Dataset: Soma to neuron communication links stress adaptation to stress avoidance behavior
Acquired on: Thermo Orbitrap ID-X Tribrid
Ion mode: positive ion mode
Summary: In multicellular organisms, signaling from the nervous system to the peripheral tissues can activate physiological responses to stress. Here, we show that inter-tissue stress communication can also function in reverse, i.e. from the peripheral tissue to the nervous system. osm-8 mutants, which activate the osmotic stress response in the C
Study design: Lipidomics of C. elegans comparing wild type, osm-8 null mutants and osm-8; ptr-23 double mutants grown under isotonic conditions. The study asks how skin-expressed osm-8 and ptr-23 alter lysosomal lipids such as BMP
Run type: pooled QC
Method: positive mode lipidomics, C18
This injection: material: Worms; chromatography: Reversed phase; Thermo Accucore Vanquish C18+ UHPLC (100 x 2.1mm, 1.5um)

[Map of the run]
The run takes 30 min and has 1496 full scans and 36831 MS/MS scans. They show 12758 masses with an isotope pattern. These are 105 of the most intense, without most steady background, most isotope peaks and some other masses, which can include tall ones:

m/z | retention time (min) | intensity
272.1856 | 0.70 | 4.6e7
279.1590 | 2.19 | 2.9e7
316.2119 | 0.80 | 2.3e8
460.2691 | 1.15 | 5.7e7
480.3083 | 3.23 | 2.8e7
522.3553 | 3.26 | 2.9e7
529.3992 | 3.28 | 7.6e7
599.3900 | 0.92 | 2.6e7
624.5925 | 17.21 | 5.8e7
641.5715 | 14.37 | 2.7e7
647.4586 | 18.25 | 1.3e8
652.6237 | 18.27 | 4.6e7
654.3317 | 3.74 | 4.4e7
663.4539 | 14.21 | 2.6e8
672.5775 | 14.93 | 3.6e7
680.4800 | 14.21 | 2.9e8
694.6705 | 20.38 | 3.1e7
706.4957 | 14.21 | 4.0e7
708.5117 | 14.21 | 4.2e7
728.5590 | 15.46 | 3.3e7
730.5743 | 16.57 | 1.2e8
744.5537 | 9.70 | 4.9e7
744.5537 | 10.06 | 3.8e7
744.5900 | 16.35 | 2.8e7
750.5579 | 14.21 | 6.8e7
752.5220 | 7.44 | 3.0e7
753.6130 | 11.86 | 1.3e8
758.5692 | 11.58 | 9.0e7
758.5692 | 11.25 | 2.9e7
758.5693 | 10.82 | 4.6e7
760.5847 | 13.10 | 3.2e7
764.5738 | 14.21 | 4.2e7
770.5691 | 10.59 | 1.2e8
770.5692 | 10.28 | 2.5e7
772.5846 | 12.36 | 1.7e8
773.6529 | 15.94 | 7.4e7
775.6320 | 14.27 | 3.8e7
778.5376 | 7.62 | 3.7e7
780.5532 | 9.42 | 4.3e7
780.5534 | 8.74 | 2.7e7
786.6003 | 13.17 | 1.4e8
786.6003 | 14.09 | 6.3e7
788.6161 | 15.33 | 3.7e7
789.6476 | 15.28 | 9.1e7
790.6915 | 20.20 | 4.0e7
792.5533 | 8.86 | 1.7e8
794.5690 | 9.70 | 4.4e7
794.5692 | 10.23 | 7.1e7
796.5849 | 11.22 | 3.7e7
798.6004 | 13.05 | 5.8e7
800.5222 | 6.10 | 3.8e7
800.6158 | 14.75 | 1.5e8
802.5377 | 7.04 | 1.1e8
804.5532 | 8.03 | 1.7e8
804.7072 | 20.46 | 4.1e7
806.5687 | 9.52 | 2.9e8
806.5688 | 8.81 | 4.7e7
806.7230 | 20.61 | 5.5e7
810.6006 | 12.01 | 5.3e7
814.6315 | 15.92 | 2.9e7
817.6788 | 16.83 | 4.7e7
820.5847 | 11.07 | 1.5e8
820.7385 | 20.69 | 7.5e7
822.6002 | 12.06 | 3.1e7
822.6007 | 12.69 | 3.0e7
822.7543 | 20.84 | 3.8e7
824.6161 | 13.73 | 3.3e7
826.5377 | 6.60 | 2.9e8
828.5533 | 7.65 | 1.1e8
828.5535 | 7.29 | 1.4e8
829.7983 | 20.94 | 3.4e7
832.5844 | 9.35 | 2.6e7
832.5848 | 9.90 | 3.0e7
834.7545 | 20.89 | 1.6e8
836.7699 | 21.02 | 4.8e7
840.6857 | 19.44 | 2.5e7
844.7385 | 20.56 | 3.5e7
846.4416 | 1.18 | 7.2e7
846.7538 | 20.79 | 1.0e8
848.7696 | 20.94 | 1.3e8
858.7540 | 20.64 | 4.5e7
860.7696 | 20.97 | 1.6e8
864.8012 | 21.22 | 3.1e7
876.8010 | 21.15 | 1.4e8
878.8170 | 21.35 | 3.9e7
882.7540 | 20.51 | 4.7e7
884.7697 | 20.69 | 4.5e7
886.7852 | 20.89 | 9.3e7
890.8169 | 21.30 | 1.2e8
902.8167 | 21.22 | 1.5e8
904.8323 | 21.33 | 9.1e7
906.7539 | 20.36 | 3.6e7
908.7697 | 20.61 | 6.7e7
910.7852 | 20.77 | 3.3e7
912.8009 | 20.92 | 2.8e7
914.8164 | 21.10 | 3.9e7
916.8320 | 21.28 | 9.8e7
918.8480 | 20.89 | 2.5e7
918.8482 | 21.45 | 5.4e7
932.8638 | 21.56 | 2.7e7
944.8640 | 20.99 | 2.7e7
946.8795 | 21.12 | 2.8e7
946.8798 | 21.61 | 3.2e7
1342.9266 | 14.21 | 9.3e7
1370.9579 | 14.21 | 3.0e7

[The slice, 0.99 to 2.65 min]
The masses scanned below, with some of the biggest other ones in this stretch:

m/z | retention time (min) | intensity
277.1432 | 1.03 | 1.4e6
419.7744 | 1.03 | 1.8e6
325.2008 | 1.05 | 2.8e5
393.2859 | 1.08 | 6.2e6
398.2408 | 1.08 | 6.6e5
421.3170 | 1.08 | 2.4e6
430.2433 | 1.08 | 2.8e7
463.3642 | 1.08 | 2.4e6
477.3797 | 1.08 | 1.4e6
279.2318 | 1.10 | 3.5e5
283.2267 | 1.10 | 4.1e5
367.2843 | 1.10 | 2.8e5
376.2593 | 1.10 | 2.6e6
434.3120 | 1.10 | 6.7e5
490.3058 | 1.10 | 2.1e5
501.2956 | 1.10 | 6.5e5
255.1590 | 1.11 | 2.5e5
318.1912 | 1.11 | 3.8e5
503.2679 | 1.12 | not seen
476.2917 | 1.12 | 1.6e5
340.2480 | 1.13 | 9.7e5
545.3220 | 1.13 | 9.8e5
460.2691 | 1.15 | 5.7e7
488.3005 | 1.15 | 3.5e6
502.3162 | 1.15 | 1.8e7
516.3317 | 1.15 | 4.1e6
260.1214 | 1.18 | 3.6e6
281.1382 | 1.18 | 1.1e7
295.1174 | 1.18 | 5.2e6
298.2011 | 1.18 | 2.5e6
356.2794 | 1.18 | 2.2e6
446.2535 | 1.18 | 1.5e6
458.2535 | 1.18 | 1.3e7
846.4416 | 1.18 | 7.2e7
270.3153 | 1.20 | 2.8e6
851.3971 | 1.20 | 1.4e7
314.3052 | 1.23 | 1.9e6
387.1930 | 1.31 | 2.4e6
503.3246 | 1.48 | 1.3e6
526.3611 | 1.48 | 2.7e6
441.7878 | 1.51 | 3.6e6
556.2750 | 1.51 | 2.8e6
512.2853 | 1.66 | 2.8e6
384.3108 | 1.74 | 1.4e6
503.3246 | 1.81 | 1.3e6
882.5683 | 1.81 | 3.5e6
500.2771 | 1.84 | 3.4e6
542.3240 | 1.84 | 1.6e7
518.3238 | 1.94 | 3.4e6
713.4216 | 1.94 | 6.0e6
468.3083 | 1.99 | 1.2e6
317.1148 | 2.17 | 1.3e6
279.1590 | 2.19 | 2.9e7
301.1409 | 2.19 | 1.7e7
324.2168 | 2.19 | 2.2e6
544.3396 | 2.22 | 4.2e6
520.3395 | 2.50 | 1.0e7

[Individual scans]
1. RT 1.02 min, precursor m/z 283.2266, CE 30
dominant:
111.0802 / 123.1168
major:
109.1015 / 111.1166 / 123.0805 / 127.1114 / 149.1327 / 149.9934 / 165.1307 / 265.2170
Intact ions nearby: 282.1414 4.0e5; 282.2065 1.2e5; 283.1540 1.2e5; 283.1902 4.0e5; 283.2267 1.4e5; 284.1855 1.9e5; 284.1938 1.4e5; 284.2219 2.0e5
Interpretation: Ion C17H31O3+, likely [M+H]+ of C17H30O3; structure open. Confidence 0.86. The spectrum may be mixed.
Fragment ions:
- m/z 109.1015 C8H13+
- m/z 111.0802 C7H11O+
- m/z 111.1166 C8H15+
- m/z 123.0805 C8H11O+
- m/z 123.1168 C9H15+
- m/z 127.1114 C8H15O+
- m/z 149.1327 C11H17+

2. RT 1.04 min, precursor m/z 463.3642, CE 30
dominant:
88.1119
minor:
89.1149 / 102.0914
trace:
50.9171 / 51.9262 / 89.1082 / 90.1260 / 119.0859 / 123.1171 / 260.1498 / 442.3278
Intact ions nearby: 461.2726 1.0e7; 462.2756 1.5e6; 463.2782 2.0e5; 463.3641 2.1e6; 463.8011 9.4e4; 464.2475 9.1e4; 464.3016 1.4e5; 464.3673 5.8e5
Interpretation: Small ions: 102.0914 C5H12NO+, 88.1119 C5H14N+. Candidate ion formulas, none certain: C26H47N4O3+ 0.48.

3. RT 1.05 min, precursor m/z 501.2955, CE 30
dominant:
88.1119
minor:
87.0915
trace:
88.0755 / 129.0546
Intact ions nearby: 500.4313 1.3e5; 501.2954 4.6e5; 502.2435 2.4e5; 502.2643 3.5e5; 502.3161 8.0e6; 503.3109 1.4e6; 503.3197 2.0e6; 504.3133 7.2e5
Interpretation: Candidate ion formulas, none certain: C28H41N2O6+ 0.74. Under C28H41N2O6+: fragments: 88.1119 C5H14N+, 87.0915 C4H11N2+.

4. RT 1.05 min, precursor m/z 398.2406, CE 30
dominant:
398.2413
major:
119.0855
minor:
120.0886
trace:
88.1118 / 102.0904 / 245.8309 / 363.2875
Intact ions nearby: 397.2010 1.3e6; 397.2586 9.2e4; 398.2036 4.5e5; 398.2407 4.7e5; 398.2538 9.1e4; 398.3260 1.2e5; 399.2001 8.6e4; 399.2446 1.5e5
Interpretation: Small ions: 119.0855 C9H11+, 88.1118 C5H14N+. The spectrum may be mixed.

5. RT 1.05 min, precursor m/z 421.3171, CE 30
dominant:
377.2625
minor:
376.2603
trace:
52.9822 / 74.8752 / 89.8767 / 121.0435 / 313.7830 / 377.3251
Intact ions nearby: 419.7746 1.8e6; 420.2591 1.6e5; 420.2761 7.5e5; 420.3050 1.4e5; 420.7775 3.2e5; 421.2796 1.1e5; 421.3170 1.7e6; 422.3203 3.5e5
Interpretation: Ion formula probably C23H41N4O3+. This scan alone may not settle the call. Much of the strong signal is not assigned to this ion.

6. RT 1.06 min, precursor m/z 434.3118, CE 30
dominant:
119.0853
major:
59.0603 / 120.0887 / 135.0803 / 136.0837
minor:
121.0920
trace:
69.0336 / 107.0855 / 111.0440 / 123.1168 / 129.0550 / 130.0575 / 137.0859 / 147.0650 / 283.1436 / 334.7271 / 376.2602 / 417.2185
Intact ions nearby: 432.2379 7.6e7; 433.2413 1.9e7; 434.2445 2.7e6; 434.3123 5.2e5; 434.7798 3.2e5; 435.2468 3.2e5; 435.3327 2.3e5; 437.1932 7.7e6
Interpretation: Small ions: 135.0803 C9H11O+, 119.0853 C9H11+, 59.0603 C2H7N2+. The spectrum may be mixed.

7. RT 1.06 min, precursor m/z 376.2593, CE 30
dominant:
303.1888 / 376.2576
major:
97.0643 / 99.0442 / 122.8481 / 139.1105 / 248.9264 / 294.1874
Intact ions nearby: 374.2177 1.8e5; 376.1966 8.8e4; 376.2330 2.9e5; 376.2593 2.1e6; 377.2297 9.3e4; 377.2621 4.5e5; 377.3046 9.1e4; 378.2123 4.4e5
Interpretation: Ion formula probably C21H34N3O3+. This scan alone may not settle the call.

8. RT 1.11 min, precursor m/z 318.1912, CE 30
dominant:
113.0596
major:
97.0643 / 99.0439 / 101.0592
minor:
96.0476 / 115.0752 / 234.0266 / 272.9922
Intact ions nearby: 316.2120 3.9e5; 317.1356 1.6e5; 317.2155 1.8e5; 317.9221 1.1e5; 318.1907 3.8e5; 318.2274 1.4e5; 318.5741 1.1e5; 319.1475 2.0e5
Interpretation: Ion formula probably C15H28NO6+. Confidence 0.87.
Fragment ions:
- m/z 97.0643 C6H9O+
- m/z 99.0439 C5H7O2+
- m/z 101.0592 C5H9O2+
- m/z 113.0596 C6H9O2+
- m/z 115.0752 C6H11O2+

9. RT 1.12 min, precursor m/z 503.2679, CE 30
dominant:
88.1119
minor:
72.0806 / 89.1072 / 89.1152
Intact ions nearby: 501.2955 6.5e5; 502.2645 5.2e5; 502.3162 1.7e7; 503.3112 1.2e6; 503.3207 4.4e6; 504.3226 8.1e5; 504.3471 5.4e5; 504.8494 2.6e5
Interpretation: Small ions: 89.1072 C4H13N2+, 88.1119 C5H14N+, 72.0806 C4H10N+.

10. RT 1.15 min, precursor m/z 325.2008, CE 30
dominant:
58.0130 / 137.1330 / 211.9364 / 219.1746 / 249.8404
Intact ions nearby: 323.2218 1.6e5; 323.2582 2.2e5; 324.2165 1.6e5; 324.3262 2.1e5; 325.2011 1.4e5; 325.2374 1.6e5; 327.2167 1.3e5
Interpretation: Ion formula probably C18H29O5+. This scan alone may not settle the call. The spectrum may be mixed.

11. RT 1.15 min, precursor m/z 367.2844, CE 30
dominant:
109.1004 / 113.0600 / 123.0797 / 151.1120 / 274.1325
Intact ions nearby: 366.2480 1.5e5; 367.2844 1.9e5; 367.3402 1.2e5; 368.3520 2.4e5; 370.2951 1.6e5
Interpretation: Composition C22H39O4+; not identified further. Confidence 0.93.
Fragment ions:
- m/z 109.1004 C8H13+
- m/z 113.0600 C6H9O2+
- m/z 123.0797 C8H11O+
- m/z 151.1120 C10H15O+

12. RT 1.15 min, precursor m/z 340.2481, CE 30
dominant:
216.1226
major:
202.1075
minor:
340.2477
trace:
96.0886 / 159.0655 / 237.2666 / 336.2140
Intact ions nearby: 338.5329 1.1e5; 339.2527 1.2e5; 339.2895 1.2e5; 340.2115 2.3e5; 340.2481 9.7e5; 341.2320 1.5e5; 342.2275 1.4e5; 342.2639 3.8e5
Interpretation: Composition C19H34NO4+; not identified further. This scan alone may not settle the call. Confidence 0.94.
Candidates for C19H33NO4 [M+H]+, with the chance of each:
- 15% C1CC(COC2CCC3C2OCCN3CC2CCOCC2)CCO1
- 85% other
Fragment ions:
- m/z 159.0655 C7H11O4+
- m/z 202.1075 C9H16NO4+
- m/z 216.1226 C10H18NO4+
- m/z 340.2477 C19H34NO4+ (precursor)

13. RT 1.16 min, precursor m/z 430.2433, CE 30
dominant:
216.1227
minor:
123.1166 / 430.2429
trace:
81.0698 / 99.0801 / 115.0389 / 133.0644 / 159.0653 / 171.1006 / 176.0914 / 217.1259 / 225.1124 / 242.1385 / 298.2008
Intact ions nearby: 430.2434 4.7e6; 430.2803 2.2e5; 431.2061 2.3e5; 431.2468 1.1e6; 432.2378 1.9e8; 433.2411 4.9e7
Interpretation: [M+H]+ of C21H35NO8, probably COC(=O)CCC(=O)OCCN1C(C)(C)CC(OC(=O)CCC(=O)OC)CC1(C)C. Confidence 0.76. Likely class: Carboxylic acids and derivatives.
Candidates for C21H35NO8 [M+H]+, with the chance of each:
- 76% COC(=O)CCC(=O)OCCN1C(C)(C)CC(OC(=O)CCC(=O)OC)CC1(C)C
- 24% other
Fragment ions:
- m/z 123.1166 C9H15+
- m/z 159.0653 C7H11O4+
- m/z 171.1006 C9H15O3+
- m/z 176.0914 C7H14NO4+
- m/z 216.1227 C10H18NO4+
- m/z 225.1124 C12H17O4+
- m/z 430.2429 C21H36NO8+ (precursor)

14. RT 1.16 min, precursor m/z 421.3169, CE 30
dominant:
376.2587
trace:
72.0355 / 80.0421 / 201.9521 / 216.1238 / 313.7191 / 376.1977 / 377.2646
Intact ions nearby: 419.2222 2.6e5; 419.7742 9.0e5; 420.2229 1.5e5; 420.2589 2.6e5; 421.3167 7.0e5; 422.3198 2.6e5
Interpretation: Ion formula probably C23H41N4O3+. This scan alone may not settle the call. Confidence 0.81.
Fragment ions:
- m/z 376.2587 C21H34N3O3+ (C2H7N lost)

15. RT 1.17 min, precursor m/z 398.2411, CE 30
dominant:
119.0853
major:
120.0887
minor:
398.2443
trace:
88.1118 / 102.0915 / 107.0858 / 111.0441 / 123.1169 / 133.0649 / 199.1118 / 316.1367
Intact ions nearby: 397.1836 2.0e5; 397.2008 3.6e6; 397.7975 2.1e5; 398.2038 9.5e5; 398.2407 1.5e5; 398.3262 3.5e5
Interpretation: Elutes with scan 7, and the two masses fit one molecule, C21H33N3O3, as [M+H]+ there and [M+Na]+ here. From this scan alone: Small ions: 119.0853 C9H11+, 102.0915 C5H12NO+. The spectrum may be mixed.

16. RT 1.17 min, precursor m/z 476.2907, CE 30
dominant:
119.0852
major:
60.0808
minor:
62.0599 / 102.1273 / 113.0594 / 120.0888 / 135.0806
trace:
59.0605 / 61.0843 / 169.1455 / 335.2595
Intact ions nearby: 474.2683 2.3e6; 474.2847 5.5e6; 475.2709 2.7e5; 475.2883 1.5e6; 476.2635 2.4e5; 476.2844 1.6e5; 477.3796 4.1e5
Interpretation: Candidate ion formulas, none certain: C29H38N3O3+ 0.65. The first would be C29H37N3O3 as [M+H]+. Under C29H38N3O3+: peaks explained: 135.0806 C9H11O+, 119.0852 C9H11+, 113.0594 C6H9O2+, 102.1273 C6H16N+, 62.0599 C2H8NO+, 60.0808 C3H10N+, 59.0605 C2H7N2+.

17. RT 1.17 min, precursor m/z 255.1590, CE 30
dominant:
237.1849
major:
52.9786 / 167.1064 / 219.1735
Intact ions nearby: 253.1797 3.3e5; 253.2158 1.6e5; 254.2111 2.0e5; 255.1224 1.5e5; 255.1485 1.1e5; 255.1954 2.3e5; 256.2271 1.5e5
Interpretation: Ion formula probably C14H23O4+. This scan alone may not settle the call. Much of the strong signal is not assigned to this ion.

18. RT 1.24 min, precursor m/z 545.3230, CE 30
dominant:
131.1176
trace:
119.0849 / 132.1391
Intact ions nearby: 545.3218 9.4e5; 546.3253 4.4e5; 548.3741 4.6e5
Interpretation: Small ions: 131.1176 C6H15N2O+. Candidate ion formulas, none certain: C30H45N2O7+ 0.15.

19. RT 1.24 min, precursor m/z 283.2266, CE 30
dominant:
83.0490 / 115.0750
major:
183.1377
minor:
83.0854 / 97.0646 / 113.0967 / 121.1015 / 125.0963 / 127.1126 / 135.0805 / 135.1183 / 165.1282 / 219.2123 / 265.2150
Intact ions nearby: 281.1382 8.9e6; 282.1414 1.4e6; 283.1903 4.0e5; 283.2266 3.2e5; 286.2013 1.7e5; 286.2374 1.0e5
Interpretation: Ion formula probably C17H31O3+. Confidence 0.80. The spectrum may be mixed.
Fragment ions:
- m/z 83.0490 C5H7O+
- m/z 83.0854 C6H11+
- m/z 97.0646 C6H9O+
- m/z 113.0967 C7H13O+
- m/z 115.0750 C6H11O2+
- m/z 121.1015 C9H13+
- m/z 125.0963 C8H13O+
- m/z 135.0805 C9H11O+
- m/z 183.1377 C11H19O2+
- m/z 265.2150 C17H29O2+ (H2O lost)

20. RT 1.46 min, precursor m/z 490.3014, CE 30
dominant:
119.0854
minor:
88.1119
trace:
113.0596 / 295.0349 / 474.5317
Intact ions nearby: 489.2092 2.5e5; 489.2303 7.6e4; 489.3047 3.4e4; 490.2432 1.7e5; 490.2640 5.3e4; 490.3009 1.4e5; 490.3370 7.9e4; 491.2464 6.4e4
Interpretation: Candidate ion formulas, none certain: C24H44NO9+ 0.54. Under C24H44NO9+: peaks explained: 119.0854 C9H11+, 113.0596 C6H9O2+. The spectrum may be mixed.

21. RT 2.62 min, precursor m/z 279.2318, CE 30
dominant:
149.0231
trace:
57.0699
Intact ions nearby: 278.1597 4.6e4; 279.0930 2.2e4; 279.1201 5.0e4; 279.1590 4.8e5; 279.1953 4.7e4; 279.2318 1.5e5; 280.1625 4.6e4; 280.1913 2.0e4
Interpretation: Composition C18H31O2+; not identified further. This scan alone may not settle the call. Much of the strong signal is not assigned to this ion. The spectrum may be mixed.

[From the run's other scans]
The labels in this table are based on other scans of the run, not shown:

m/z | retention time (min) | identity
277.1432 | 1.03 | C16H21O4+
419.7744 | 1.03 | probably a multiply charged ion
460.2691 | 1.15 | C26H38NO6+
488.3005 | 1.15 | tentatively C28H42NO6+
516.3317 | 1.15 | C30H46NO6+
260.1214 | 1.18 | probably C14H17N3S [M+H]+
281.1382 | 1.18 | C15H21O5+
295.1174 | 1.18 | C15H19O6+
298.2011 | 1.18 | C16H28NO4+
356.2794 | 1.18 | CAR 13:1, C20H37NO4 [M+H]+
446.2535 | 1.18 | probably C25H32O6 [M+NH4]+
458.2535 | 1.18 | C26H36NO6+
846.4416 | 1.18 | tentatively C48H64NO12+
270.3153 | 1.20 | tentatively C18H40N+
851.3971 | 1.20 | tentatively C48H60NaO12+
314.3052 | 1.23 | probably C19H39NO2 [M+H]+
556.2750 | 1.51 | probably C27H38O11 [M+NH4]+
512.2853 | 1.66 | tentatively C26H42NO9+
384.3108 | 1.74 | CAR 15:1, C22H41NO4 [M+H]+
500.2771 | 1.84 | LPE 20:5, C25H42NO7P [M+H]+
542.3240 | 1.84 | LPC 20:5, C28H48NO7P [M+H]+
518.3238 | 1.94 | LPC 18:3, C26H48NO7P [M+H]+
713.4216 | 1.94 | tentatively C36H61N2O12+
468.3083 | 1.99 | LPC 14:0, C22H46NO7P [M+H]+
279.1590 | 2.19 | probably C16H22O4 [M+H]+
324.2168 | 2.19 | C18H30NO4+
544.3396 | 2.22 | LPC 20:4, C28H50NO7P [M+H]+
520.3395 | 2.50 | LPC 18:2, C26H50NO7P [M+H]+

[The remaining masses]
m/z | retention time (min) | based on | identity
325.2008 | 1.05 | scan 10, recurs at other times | tentatively C18H29O5+ (the spectrum may be mixed) (perhaps background, or a peak's tail)
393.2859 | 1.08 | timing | probably [M+NH4]+ of the molecule that gives 376.2593 (tentatively C21H33N3O3)
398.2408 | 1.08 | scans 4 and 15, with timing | probably [M+Na]+ of the molecule that gives 376.2593 (tentatively C21H33N3O3)
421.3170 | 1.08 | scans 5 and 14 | tentatively C23H41N4O3+ (the spectrum may be mixed)
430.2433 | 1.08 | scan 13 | likely COC(=O)CCC(=O)OCCN1C(C)(C)CC(OC(=O)CCC(=O)OC)CC1(C)C, C21H35NO8 [M+H]+, usually a lab contaminant
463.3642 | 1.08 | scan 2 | unknown
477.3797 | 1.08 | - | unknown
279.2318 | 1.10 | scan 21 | probably C18H31O2+ (the spectrum may be mixed)
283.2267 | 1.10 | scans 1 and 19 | probably C17H30O3 [M+H]+ (the spectrum may be mixed)
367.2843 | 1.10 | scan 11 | C22H39O4+
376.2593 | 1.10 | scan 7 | tentatively C21H34N3O3+, which with 398.2408 and 393.2859 fits [M+H]+ of C21H33N3O3
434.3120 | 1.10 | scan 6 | unknown
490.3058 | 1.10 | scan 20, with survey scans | probably an isotope peak of 488.3005
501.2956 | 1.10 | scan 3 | unknown
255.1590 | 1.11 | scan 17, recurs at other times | tentatively C14H23O4+ (the spectrum may be mixed) (perhaps background, or a peak's tail)
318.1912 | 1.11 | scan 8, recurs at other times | tentatively C15H28NO6+ (perhaps background, or a peak's tail)
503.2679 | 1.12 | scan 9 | unknown
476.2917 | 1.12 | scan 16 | unknown
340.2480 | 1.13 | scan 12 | probably C19H34NO4+
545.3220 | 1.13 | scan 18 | unknown
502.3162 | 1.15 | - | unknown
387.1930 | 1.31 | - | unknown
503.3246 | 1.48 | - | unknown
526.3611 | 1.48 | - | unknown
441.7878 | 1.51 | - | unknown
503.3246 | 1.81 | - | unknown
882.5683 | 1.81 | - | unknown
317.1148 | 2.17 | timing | probably [M+K]+ of the molecule that gives 279.1590 (C16H22O4)
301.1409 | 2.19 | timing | probably [M+Na]+ of the molecule that gives 279.1590 (C16H22O4)

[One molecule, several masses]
- At 1.10 min, 3 masses probably come from one molecule, C21H33N3O3: 376.2593 [M+H]+, 398.2408 [M+Na]+ and 393.2859 [M+NH4]+.
- At 2.19 min, 3 masses probably come from one molecule, C16H22O4: 279.1590 [M+H]+, 301.1409 [M+Na]+ and 317.1148 [M+K]+.